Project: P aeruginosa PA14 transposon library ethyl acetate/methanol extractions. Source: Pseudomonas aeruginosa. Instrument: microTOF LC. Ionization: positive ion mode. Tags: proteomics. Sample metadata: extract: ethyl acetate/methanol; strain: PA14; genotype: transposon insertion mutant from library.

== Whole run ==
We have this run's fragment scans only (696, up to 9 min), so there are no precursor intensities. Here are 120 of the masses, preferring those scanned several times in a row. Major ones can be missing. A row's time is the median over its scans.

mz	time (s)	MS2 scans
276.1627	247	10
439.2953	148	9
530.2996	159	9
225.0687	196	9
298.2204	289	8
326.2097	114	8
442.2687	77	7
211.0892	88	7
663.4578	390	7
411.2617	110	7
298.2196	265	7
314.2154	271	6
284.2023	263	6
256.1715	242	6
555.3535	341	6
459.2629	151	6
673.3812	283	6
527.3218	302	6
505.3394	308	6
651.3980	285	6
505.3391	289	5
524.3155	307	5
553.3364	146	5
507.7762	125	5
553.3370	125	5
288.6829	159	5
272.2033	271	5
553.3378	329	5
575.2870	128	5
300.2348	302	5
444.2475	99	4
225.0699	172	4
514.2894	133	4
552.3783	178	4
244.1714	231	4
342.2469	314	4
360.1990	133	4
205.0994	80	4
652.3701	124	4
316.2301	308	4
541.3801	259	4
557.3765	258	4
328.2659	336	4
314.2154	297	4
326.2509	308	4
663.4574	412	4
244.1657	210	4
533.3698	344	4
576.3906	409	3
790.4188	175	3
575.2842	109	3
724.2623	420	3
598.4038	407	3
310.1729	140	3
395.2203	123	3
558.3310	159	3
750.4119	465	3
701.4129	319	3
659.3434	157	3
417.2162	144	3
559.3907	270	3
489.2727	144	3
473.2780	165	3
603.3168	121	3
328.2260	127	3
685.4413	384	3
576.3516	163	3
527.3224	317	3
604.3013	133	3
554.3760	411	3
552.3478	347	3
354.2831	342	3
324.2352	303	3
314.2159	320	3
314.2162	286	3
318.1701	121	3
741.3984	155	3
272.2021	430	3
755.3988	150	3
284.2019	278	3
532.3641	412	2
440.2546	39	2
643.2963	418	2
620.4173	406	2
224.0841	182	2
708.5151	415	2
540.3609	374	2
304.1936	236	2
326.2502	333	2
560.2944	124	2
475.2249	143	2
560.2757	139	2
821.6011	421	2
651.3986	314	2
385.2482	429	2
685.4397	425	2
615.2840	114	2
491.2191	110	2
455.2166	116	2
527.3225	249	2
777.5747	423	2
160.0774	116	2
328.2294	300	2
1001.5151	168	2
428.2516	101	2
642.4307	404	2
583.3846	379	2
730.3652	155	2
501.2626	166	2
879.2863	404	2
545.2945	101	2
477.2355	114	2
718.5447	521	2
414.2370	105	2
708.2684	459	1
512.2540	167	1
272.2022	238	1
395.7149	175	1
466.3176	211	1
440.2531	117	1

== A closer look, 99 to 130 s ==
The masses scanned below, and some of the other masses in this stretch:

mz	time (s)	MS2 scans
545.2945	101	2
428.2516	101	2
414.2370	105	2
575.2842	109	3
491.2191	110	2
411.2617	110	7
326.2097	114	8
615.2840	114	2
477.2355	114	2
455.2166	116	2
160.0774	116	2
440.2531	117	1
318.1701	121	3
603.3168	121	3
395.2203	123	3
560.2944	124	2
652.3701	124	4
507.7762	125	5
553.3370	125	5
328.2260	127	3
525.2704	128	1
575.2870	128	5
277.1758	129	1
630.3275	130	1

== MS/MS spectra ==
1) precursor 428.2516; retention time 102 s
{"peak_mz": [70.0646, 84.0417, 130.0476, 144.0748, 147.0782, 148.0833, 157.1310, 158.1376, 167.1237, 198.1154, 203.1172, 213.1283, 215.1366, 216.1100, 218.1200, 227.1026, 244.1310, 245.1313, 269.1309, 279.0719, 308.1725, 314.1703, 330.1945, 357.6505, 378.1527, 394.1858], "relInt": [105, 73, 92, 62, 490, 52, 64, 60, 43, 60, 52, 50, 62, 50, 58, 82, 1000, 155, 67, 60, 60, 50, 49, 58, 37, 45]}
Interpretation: Ion C19H34N5O6+, likely [M+H]+ of C19H33N5O6; structure open. (p = 0.91). Class: Polypeptides. This scan alone may not settle the call.
Chance of each structure for C19H33N5O6 [M+H]+: CCC(C)C(NC(=O)C(C)N)C(=O)N1CCCC1C(=O)NC(CCC(N)=O)C(=O)O (in silico) 0.09; CC(C)CC(NC(=O)C(C)N)C(=O)N1CCCC1C(=O)NC(CCC(N)=O)C(=O)O (in silico) 0.06; something else 0.85
Assigned peaks: 70.0646 C4H8N+; 144.0748 C5H10N3O2+; 147.0782 C5H11N2O3+; 203.1172 C12H15N2O+; 213.1283 C15H17O+; 216.1100 C7H14N5O3+; 218.1200 C13H16NO2+; 227.1026 C10H15N2O4+; 244.1310 C10H18N3O4+; 269.1309 C16H17N2O2+; 308.1725 C14H22N5O3+; 314.1703 C14H24N3O5+

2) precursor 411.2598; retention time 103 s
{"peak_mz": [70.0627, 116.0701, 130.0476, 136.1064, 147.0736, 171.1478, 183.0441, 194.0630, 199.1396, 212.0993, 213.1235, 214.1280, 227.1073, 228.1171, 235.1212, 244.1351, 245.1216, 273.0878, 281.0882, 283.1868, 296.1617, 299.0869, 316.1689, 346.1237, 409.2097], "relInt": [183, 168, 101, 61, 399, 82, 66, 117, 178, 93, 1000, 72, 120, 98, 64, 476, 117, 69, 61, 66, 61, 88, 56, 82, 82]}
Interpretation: Tentative composition C20H35N4O5+. (p = 0.64).
Chance of each structure for C20H34N4O5 [M+H]+: CC(C)C(N)C(=O)NC(C(=O)N1CCCC1C(=O)N1CCCC1C(=O)O)C(C)C 0.43; something else 0.57
Assigned peaks: 116.0701 C5H10NO2+; 136.1064 C4H14N3O2+; 171.1478 C9H19N2O+; 183.0441 C12H7O2+; 213.1235 C10H17N2O3+; 235.1212 C11H15N4O2+; 245.1216 C9H17N4O4+; 316.1689 C17H22N3O3+

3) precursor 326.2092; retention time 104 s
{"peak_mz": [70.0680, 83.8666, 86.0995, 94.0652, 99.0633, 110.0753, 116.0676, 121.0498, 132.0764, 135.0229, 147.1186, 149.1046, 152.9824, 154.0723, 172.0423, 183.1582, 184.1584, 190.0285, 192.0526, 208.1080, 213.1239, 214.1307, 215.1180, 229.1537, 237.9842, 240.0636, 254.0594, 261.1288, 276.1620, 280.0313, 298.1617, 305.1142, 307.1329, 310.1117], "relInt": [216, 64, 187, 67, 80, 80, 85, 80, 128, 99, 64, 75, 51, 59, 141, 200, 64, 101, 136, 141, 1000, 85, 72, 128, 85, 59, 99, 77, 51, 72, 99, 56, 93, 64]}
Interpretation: Tentative composition C16H28N3O4+. (p = 0.56).
Chance of each structure for C16H27N3O4 [M+H]+: Ile-Pro-Pro, CCC(C)C(N)C(=O)N1CCCC1C(=O)N1CCCC1C(=O)O 0.39; Leu-Pro-Pro, CC(C)CC(N)C(=O)N1CCCC1C(=O)N1CCCC1C(=O)O 0.10; something else 0.51
Assigned peaks: 94.0652 C6H8N+; 121.0498 C4H9O4+; 132.0764 C4H10N3O2+; 147.1186 C11H15+; 208.1080 C10H14N3O2+; 213.1239 C10H17N2O3+; 215.1180 C13H15N2O+; 229.1537 C11H21N2O3+

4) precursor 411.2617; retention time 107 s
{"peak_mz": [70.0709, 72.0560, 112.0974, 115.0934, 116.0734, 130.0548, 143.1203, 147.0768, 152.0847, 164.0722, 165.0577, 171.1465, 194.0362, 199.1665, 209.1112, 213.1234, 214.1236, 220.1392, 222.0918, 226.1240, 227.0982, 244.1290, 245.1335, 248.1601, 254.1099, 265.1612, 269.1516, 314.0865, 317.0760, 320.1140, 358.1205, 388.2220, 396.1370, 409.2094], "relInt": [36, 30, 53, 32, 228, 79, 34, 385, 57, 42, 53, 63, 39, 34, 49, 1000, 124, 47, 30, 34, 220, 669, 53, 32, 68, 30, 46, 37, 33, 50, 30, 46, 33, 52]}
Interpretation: [M+H]+ of C20H34N4O5; a weak lead is CC(C)C(N)C(=O)NC(C(=O)N1CCCC1C(=O)N1CCCC1C(=O)O)C(C)C or something close to it. (p = 0.66). Class: Polypeptides.
Assigned peaks: 147.0768 C5H11N2O3+; 164.0722 C9H10NO2+; 209.1112 C7H17N2O5+; 213.1234 C10H17N2O3+; 214.1236 C14H16NO+; 244.1290 C10H18N3O4+

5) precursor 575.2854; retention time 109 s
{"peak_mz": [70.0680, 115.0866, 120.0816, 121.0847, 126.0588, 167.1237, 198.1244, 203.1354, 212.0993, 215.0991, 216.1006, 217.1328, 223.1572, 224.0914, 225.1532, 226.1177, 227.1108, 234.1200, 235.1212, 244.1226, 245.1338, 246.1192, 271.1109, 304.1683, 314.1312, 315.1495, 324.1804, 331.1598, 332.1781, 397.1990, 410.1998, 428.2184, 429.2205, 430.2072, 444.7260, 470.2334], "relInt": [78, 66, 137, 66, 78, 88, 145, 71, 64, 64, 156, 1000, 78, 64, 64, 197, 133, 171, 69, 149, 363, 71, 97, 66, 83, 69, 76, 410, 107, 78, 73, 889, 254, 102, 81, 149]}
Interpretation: [M+H]+ of C27H38N6O8; a weak lead is NC(=O)CCC(NC(=O)C1CCCN1C(=O)C1CCCN1C(=O)C(N)Cc1ccccc1)C(=O)NC(CO)C(=O)O or something close to it. This scan alone may not settle the call. (p = 0.53).
Assigned peaks: 115.0866 C5H11N2O+; 120.0816 C8H10N+; 198.1244 C9H16N3O2+; 215.0991 C4H15N4O6+; 216.1006 C13H14NO2+; 217.1328 C13H17N2O+; 225.1532 C7H21N4O4+; 226.1177 C10H16N3O3+; 234.1200 C7H16N5O4+; 244.1226 C5H18N5O6+; 246.1192 C8H16N5O4+; 430.2072 C21H28N5O5+; 470.2334 C25H32N3O6+

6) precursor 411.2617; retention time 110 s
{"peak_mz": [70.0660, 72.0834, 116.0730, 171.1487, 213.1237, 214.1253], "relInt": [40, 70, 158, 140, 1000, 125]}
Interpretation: Likely CC(C)C(N)C(=O)NC(C(=O)N1CCCC1C(=O)N1CCCC1C(=O)O)C(C)C or a close isomer (C20H34N4O5, [M+H]+). (p = 0.76). Class: Polypeptides.
Assigned peaks: 171.1487 C9H19N2O+; 213.1237 C10H17N2O3+

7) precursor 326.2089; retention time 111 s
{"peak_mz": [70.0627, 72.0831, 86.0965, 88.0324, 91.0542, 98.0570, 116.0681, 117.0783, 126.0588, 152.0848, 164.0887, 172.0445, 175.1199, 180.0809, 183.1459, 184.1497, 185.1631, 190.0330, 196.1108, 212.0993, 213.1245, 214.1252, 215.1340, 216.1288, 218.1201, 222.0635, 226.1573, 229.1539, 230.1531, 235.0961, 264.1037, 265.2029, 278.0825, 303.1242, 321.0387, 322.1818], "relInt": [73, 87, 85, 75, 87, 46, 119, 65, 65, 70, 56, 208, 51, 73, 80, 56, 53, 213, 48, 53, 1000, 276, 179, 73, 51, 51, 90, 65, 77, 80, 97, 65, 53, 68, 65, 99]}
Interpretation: Tentative composition C16H28N3O4+. (p = 0.58).
Chance of each structure for C16H27N3O4 [M+H]+: Ile-Pro-Pro, CCC(C)C(N)C(=O)N1CCCC1C(=O)N1CCCC1C(=O)O 0.38; Leu-Pro-Pro, CC(C)CC(N)C(=O)N1CCCC1C(=O)N1CCCC1C(=O)O 0.13; something else 0.49
Assigned peaks: 86.0965 C5H12N+; 91.0542 C7H7+; 180.0809 C13H10N+; 185.1631 C10H21N2O+; 196.1108 C14H14N+; 213.1245 C10H17N2O3+; 218.1201 C13H16NO2+; 226.1573 C11H20N3O2+; 229.1539 C11H21N2O3+; 230.1531 C15H20NO+

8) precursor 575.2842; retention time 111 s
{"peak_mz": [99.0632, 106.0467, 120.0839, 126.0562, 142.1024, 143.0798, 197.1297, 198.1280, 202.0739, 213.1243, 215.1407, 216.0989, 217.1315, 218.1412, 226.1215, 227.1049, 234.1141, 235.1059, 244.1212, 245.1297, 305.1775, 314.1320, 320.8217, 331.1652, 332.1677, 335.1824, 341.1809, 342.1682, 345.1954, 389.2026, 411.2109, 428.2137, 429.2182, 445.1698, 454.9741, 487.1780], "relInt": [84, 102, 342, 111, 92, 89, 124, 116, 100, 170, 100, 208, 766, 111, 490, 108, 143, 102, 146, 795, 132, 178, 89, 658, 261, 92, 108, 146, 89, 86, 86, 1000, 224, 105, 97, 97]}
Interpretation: [M+H]+ of C27H38N6O8; a weak lead is NC(=O)CCC(NC(=O)C1CCCN1C(=O)C1CCCN1C(=O)C(N)Cc1ccccc1)C(=O)NC(CO)C(=O)O or something close to it. This scan alone may not settle the call. (p = 0.61).
Assigned peaks: 126.0562 C6H8NO2+; 197.1297 C10H17N2O2+; 198.1280 C14H16N+; 213.1243 C10H17N2O3+; 216.0989 C8H14N3O4+; 226.1215 C15H16NO+; 234.1141 C13H16NO3+; 244.1212 C12H14N5O+; 331.1652 C18H23N2O4+; 445.1698 C21H25N4O7+; 487.1780 C23H27N4O8+

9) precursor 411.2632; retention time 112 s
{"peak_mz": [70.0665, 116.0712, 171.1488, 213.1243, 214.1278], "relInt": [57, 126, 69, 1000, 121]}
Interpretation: Likely CC(C)C(N)C(=O)NC(C(=O)N1CCCC1C(=O)N1CCCC1C(=O)O)C(C)C or a close isomer (C20H34N4O5, [M+H]+). (p = 0.78). Class: Polypeptides.
Assigned peaks: 70.0665 C4H8N+; 116.0712 C5H10NO2+; 171.1488 C9H19N2O+; 213.1243 C10H17N2O3+

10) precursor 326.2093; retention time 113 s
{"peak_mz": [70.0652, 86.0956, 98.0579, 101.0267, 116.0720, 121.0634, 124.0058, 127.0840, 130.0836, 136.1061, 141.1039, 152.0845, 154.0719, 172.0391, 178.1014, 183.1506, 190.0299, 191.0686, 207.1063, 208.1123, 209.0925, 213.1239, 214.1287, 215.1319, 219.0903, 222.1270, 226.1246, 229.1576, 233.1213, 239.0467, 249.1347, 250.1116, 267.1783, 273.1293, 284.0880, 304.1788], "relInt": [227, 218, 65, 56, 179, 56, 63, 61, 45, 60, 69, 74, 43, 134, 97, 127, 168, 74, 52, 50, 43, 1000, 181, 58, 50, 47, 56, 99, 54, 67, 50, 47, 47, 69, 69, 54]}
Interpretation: Tentative composition C16H28N3O4+. (p = 0.58).
Chance of each structure for C16H27N3O4 [M+H]+: Ile-Pro-Pro, CCC(C)C(N)C(=O)N1CCCC1C(=O)N1CCCC1C(=O)O 0.34; Leu-Pro-Pro, CC(C)CC(N)C(=O)N1CCCC1C(=O)N1CCCC1C(=O)O 0.18; something else 0.48
Assigned peaks: 70.0652 C4H8N+; 86.0956 C5H12N+; 116.0720 C5H10NO2+; 141.1039 C7H13N2O+; 172.0391 C10H6NO2+; 183.1506 C10H19N2O+; 208.1123 C15H14N+; 209.0925 C10H13N2O3+; 213.1239 C10H17N2O3+; 226.1246 C15H16NO+

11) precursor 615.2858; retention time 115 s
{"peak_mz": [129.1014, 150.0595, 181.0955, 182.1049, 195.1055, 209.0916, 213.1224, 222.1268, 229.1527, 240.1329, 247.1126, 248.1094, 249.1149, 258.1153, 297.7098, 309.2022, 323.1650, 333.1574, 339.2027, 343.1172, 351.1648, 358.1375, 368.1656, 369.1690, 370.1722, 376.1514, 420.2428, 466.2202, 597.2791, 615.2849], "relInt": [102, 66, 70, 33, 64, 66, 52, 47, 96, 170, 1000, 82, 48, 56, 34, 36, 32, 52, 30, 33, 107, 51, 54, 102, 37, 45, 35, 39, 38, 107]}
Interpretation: Ion C26H43N6O9S+, likely [M+H]+ of C26H42N6O9S; structure open. This scan alone may not settle the call. (p = 0.92).
Chance of each structure for C26H42N6O9S [M+H]+: CSCCC(NC(=O)C1CCCN1C(=O)C(CCC(=O)O)NC(=O)C(CCCCN)NC(=O)C1CCC(=O)N1)C(=O)O (in silico) 0.20; something else 0.80
Assigned peaks: 129.1014 C6H13N2O+; 150.0595 C5H12NO2S+; 195.1055 C8H19O3S+; 209.0916 C10H13N2O3+; 213.1224 C10H17N2O3+; 229.1527 C11H21N2O3+; 615.2849 C26H43N6O9S+ (precursor)

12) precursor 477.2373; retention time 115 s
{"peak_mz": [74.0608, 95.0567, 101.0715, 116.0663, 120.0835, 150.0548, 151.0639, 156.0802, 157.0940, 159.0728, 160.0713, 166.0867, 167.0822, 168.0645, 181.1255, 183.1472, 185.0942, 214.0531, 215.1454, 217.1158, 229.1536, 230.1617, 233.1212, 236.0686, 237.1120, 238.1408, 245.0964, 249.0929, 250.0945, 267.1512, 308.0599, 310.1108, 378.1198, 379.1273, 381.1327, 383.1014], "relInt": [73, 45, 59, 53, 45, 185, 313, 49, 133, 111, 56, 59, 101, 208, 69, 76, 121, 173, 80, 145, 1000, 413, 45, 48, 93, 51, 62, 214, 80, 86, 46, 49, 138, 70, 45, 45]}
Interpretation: Ion C20H37N4O7S+, likely [M+H]+ of C20H36N4O7S; structure open. This scan alone may not settle the call. (p = 0.80).
Chance of each structure for C20H36N4O7S [M+H]+: CCC(C)C(NC(=O)C1CCCN1C(=O)C(CCS(C)=O)NC(=O)C(N)C(C)O)C(=O)O (in silico) 0.07; CC(C)CC(NC(=O)C1CCCN1C(=O)C(CCS(C)=O)NC(=O)C(N)C(C)O)C(=O)O (in silico) 0.03; something else 0.90
Assigned peaks: 74.0608 C3H8NO+; 101.0715 C4H9N2O+; 120.0835 C5H14NS+; 150.0548 C8H8NO2+; 156.0802 C11H10N+; 160.0713 C5H10N3O3+; 166.0867 C9H12NO2+; 167.0822 C8H11N2O2+; 168.0645 C8H10NO3+; 183.1472 C10H19N2O+; 214.0531 C9H12NO3S+; 217.1158 C9H17N2O4+; 229.1536 C11H21N2O3+; 233.1212 C11H21O3S+; 238.1408 C8H20N3O5+; 379.1273 C13H23N4O7S+

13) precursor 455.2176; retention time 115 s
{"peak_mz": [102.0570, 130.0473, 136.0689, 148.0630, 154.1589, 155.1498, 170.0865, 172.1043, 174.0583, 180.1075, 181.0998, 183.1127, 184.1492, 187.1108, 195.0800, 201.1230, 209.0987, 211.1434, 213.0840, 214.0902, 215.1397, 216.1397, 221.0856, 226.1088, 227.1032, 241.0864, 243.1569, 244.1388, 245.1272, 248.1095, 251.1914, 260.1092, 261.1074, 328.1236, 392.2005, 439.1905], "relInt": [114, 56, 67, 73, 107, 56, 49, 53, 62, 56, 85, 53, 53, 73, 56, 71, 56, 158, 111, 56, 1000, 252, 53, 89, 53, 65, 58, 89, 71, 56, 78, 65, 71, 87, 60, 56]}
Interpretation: Ion C20H31N4O8+, likely [M+H]+ of C20H30N4O8; structure open. This scan alone may not settle the call. (p = 0.81).
Chance of each structure for C20H30N4O8 [M+H]+: CC(C)C(NC(=O)C1CCCN1C(=O)C(CCC(=O)O)NC(=O)C1CCC(=O)N1)C(=O)O (in silico) 0.13; something else 0.87
Assigned peaks: 154.1589 C10H20N+; 181.0998 C14H13+; 183.1127 C9H15N2O2+; 187.1108 C13H15O+; 195.0800 C14H11O+; 201.1230 C9H17N2O3+; 211.1434 C11H19N2O2+; 213.0840 C4H13N4O6+; 215.1397 C10H19N2O3+; 216.1397 C14H18NO+; 221.0856 C6H13N4O5+; 226.1088 C11H16NO4+; 227.1032 C10H15N2O4+; 241.0864 C15H13O3+; 243.1569 C13H23O4+; 248.1095 C17H14NO+; 261.1074 C10H17N2O6+

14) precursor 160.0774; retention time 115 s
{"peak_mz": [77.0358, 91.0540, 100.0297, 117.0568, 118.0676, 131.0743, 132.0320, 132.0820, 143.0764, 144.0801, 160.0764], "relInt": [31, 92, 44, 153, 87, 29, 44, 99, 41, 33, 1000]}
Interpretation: Ion C10H10NO+, likely [M+H]+ of C10H9NO; structure open. (p = 0.84).
Chance of each structure for C10H9NO [M+H]+: Echinopsine, Cn1ccc(=O)c2ccccc21 0.13; Hydroxymethylquinoline, Cc1cc(O)c2ccccc2n1 0.05; something else 0.82
Assigned peaks: 91.0540 C7H7+; 132.0820 C9H10N+; 160.0764 C10H10NO+ (precursor)

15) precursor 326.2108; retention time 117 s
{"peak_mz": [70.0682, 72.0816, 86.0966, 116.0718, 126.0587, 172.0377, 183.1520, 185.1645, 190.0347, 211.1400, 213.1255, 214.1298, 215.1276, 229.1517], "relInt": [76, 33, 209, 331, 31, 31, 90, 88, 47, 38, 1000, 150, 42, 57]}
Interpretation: [M+H]+ of C16H27N3O4; a weak lead is Ile-Pro-Pro, CCC(C)C(N)C(=O)N1CCCC1C(=O)N1CCCC1C(=O)O or something close to it. (p = 0.51). Class: Polypeptides.
Chance of each structure for C16H27N3O4 [M+H]+: Ile-Pro-Pro, CCC(C)C(N)C(=O)N1CCCC1C(=O)N1CCCC1C(=O)O 0.32; Leu-Pro-Pro, CC(C)CC(N)C(=O)N1CCCC1C(=O)N1CCCC1C(=O)O 0.26; something else 0.42
Assigned peaks: 86.0966 C5H12N+; 116.0718 C5H10NO2+; 185.1645 C10H21N2O+

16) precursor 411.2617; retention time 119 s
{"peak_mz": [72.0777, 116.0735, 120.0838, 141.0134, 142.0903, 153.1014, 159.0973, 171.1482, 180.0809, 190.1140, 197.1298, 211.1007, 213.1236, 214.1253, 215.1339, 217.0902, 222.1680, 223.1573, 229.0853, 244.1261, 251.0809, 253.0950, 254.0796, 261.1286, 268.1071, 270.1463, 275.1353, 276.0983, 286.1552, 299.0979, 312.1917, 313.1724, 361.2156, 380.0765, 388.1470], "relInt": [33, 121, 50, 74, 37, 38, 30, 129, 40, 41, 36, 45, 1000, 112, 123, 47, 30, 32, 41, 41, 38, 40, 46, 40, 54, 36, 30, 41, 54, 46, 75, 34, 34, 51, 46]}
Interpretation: [M+H]+ of C20H34N4O5; a weak lead is CC(C)C(N)C(=O)NC(C(=O)N1CCCC1C(=O)N1CCCC1C(=O)O)C(C)C or something close to it. (p = 0.62). Class: Polypeptides. This scan alone may not settle the call.
Assigned peaks: 171.1482 C9H19N2O+; 213.1236 C10H17N2O3+; 254.0796 C10H12N3O5+; 312.1917 C15H26N3O4+

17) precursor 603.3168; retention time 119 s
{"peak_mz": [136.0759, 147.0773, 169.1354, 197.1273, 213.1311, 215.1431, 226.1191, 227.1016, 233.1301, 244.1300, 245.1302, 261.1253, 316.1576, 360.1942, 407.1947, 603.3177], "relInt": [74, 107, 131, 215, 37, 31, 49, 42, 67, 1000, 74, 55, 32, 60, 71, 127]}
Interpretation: Likely CC(C)C(N)C(=O)N1CCCC1C(=O)NC(Cc1ccc(O)cc1)C(=O)N1CCCC1C(=O)NC(CCC(N)=O)C(=O)O or a close isomer (C29H42N6O8, [M+H]+). (p = 0.76). Class: Polypeptides.
Assigned peaks: 136.0759 C8H10NO+; 147.0773 C5H11N2O3+; 169.1354 C9H17N2O+; 197.1273 C10H17N2O2+; 226.1191 C10H16N3O3+; 244.1300 C10H18N3O4+; 603.3177 C29H43N6O8+ (precursor)

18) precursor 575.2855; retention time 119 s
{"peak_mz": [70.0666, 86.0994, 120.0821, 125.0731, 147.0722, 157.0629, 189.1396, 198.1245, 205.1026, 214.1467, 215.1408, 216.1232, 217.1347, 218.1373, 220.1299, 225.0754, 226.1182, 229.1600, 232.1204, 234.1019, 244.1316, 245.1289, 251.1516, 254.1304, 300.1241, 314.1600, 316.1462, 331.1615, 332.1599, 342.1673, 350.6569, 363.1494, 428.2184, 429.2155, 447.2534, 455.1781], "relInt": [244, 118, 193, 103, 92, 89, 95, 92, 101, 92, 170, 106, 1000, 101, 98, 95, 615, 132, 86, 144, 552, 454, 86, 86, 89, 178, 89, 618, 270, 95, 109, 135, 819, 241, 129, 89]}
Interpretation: Tentative composition C27H39N6O8+. This scan alone may not settle the call. (p = 0.66).
Chance of each structure for C27H38N6O8 [M+H]+: NC(=O)CCC(NC(=O)C1CCCN1C(=O)C1CCCN1C(=O)C(N)Cc1ccccc1)C(=O)NC(CO)C(=O)O 0.48; something else 0.52
Assigned peaks: 70.0666 C4H8N+; 120.0821 C8H10N+; 189.1396 C12H17N2+; 198.1245 C9H16N3O2+; 217.1347 C13H17N2O+; 220.1299 C8H18N3O4+; 226.1182 C10H16N3O3+; 229.1600 C16H21O+; 234.1019 C15H12N3+; 245.1289 C14H17N2O2+; 254.1304 C15H16N3O+; 363.1494 C13H23N4O8+; 429.2155 C22H29N4O5+; 455.1781 C24H27N2O7+

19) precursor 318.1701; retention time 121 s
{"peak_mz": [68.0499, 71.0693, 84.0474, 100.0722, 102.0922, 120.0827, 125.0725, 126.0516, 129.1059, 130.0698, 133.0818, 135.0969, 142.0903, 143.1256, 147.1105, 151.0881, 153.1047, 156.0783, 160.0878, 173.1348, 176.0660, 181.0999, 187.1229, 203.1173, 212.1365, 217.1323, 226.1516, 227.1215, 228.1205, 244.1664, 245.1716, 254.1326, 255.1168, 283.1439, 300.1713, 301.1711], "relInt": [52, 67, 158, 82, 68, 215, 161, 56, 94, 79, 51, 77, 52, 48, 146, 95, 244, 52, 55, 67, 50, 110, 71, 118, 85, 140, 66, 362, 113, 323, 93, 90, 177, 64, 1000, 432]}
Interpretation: Tentative composition C18H24NO4+. This scan alone may not settle the call. Some main peaks are unassigned, so the spectrum may be mixed.

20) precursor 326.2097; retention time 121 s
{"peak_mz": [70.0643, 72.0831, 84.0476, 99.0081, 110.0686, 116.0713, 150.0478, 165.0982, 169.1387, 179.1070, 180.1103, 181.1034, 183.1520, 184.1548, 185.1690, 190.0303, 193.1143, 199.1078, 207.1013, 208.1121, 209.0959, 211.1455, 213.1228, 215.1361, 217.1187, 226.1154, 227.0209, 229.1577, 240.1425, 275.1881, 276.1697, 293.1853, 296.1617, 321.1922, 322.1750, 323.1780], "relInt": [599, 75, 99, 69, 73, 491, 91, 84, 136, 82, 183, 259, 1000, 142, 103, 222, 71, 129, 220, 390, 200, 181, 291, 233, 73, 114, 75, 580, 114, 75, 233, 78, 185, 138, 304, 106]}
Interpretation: Ion C16H28N3O4+, likely [M+H]+ of C16H27N3O4; structure open. This scan alone may not settle the call. (p = 0.73).
Chance of each structure for C16H27N3O4 [M+H]+: Ile-Pro-Pro, CCC(C)C(N)C(=O)N1CCCC1C(=O)N1CCCC1C(=O)O 0.27; Leu-Pro-Pro, CC(C)CC(N)C(=O)N1CCCC1C(=O)N1CCCC1C(=O)O 0.25; something else 0.48
Assigned peaks: 70.0643 C4H8N+; 99.0081 C4H3O3+; 116.0713 C5H10NO2+; 179.1070 C11H15O2+; 199.1078 C9H15N2O3+; 207.1013 C12H15O3+; 208.1121 C15H14N+; 211.1455 C11H19N2O2+; 213.1228 C10H17N2O3+; 217.1187 C9H17N2O4+; 276.1697 C15H22N3O2+; 296.1617 C14H22N3O4+

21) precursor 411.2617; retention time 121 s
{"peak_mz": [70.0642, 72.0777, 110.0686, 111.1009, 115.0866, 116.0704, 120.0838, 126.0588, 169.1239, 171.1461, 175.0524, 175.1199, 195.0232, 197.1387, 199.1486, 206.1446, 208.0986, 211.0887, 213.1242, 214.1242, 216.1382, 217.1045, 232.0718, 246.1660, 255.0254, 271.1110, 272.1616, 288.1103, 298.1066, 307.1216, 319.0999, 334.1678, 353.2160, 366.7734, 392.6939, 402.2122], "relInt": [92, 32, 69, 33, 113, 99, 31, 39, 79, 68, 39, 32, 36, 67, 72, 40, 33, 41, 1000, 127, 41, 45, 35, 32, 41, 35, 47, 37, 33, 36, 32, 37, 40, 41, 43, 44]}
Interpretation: Tentative composition C20H35N4O5+. (p = 0.56).
Chance of each structure for C20H34N4O5 [M+H]+: CC(C)C(N)C(=O)NC(C(=O)N1CCCC1C(=O)N1CCCC1C(=O)O)C(C)C 0.37; something else 0.63
Assigned peaks: 70.0642 C4H8N+; 115.0866 C5H11N2O+; 116.0704 C5H10NO2+; 169.1239 C10H17O2+; 197.1387 C9H17N4O+; 199.1486 C15H19+; 211.0887 C13H11N2O+; 213.1242 C10H17N2O3+; 214.1242 C14H16NO+; 216.1382 C14H18NO+; 353.2160 C17H29N4O4+

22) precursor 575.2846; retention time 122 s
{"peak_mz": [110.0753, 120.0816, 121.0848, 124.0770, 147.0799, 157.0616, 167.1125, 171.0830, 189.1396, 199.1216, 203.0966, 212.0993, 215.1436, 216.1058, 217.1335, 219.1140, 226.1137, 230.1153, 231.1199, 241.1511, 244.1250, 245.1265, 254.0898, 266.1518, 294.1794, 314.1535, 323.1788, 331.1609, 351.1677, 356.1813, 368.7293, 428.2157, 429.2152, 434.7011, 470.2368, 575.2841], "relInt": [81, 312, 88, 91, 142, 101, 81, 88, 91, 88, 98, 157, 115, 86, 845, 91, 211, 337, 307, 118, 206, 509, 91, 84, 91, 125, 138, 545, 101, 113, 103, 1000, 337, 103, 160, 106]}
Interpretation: [M+H]+ of C27H38N6O8; a weak lead is NC(=O)CCC(NC(=O)C1CCCN1C(=O)C1CCCN1C(=O)C(N)Cc1ccccc1)C(=O)NC(CO)C(=O)O or something close to it. (p = 0.70). Class: Polypeptides. This scan alone may not settle the call.
Assigned peaks: 120.0816 C8H10N+; 124.0770 C7H10NO+; 147.0799 C10H11O+; 157.0616 C6H9N2O3+; 167.1125 C4H15N4O3+; 189.1396 C12H17N2+; 199.1216 C13H15N2+; 215.1436 C15H19O+; 217.1335 C13H17N2O+; 219.1140 C12H15N2O2+; 226.1137 C5H16N5O5+; 231.1199 C7H15N6O3+; 241.1511 C7H21N4O5+; 244.1250 C5H18N5O6+; 429.2152 C22H29N4O5+; 470.2368 C24H32N5O5+; 575.2841 C27H39N6O8+ (precursor)

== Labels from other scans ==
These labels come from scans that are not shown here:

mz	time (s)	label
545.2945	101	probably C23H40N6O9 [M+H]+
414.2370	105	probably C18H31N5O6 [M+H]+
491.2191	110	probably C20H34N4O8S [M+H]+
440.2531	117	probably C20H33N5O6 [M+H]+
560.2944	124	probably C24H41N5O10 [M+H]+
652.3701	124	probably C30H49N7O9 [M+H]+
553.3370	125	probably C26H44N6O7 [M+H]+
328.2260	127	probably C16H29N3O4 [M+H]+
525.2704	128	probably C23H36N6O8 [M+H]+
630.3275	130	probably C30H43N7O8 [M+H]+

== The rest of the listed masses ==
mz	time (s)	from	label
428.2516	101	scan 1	probably C19H33N5O6 [M+H]+
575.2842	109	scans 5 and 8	tentatively NC(=O)CCC(NC(=O)C1CCCN1C(=O)C1CCCN1C(=O)C(N)Cc1ccccc1)C(=O)NC(CO)C(=O)O or an isomer, C27H38N6O8 [M+H]+
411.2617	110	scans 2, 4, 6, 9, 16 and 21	likely CC(C)C(N)C(=O)NC(C(=O)N1CCCC1C(=O)N1CCCC1C(=O)O)C(C)C or an isomer, C20H34N4O5 [M+H]+
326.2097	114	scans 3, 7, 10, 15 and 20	tentatively Ile-Pro-Pro or an isomer, C16H27N3O4 [M+H]+
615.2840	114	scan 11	probably C26H42N6O9S [M+H]+
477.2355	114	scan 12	probably C20H36N4O7S [M+H]+
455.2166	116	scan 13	probably C20H30N4O8 [M+H]+
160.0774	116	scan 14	probably C10H9NO [M+H]+
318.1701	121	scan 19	tentatively C18H24NO4+ (the spectrum may be mixed)
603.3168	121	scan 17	likely CC(C)C(N)C(=O)N1CCCC1C(=O)NC(Cc1ccc(O)cc1)C(=O)N1CCCC1C(=O)NC(CCC(N)=O)C(=O)O or an isomer, C29H42N6O8 [M+H]+
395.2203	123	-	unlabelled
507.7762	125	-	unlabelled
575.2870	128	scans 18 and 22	tentatively NC(=O)CCC(NC(=O)C1CCCN1C(=O)C1CCCN1C(=O)C(N)Cc1ccccc1)C(=O)NC(CO)C(=O)O or an isomer, C27H38N6O8 [M+H]+
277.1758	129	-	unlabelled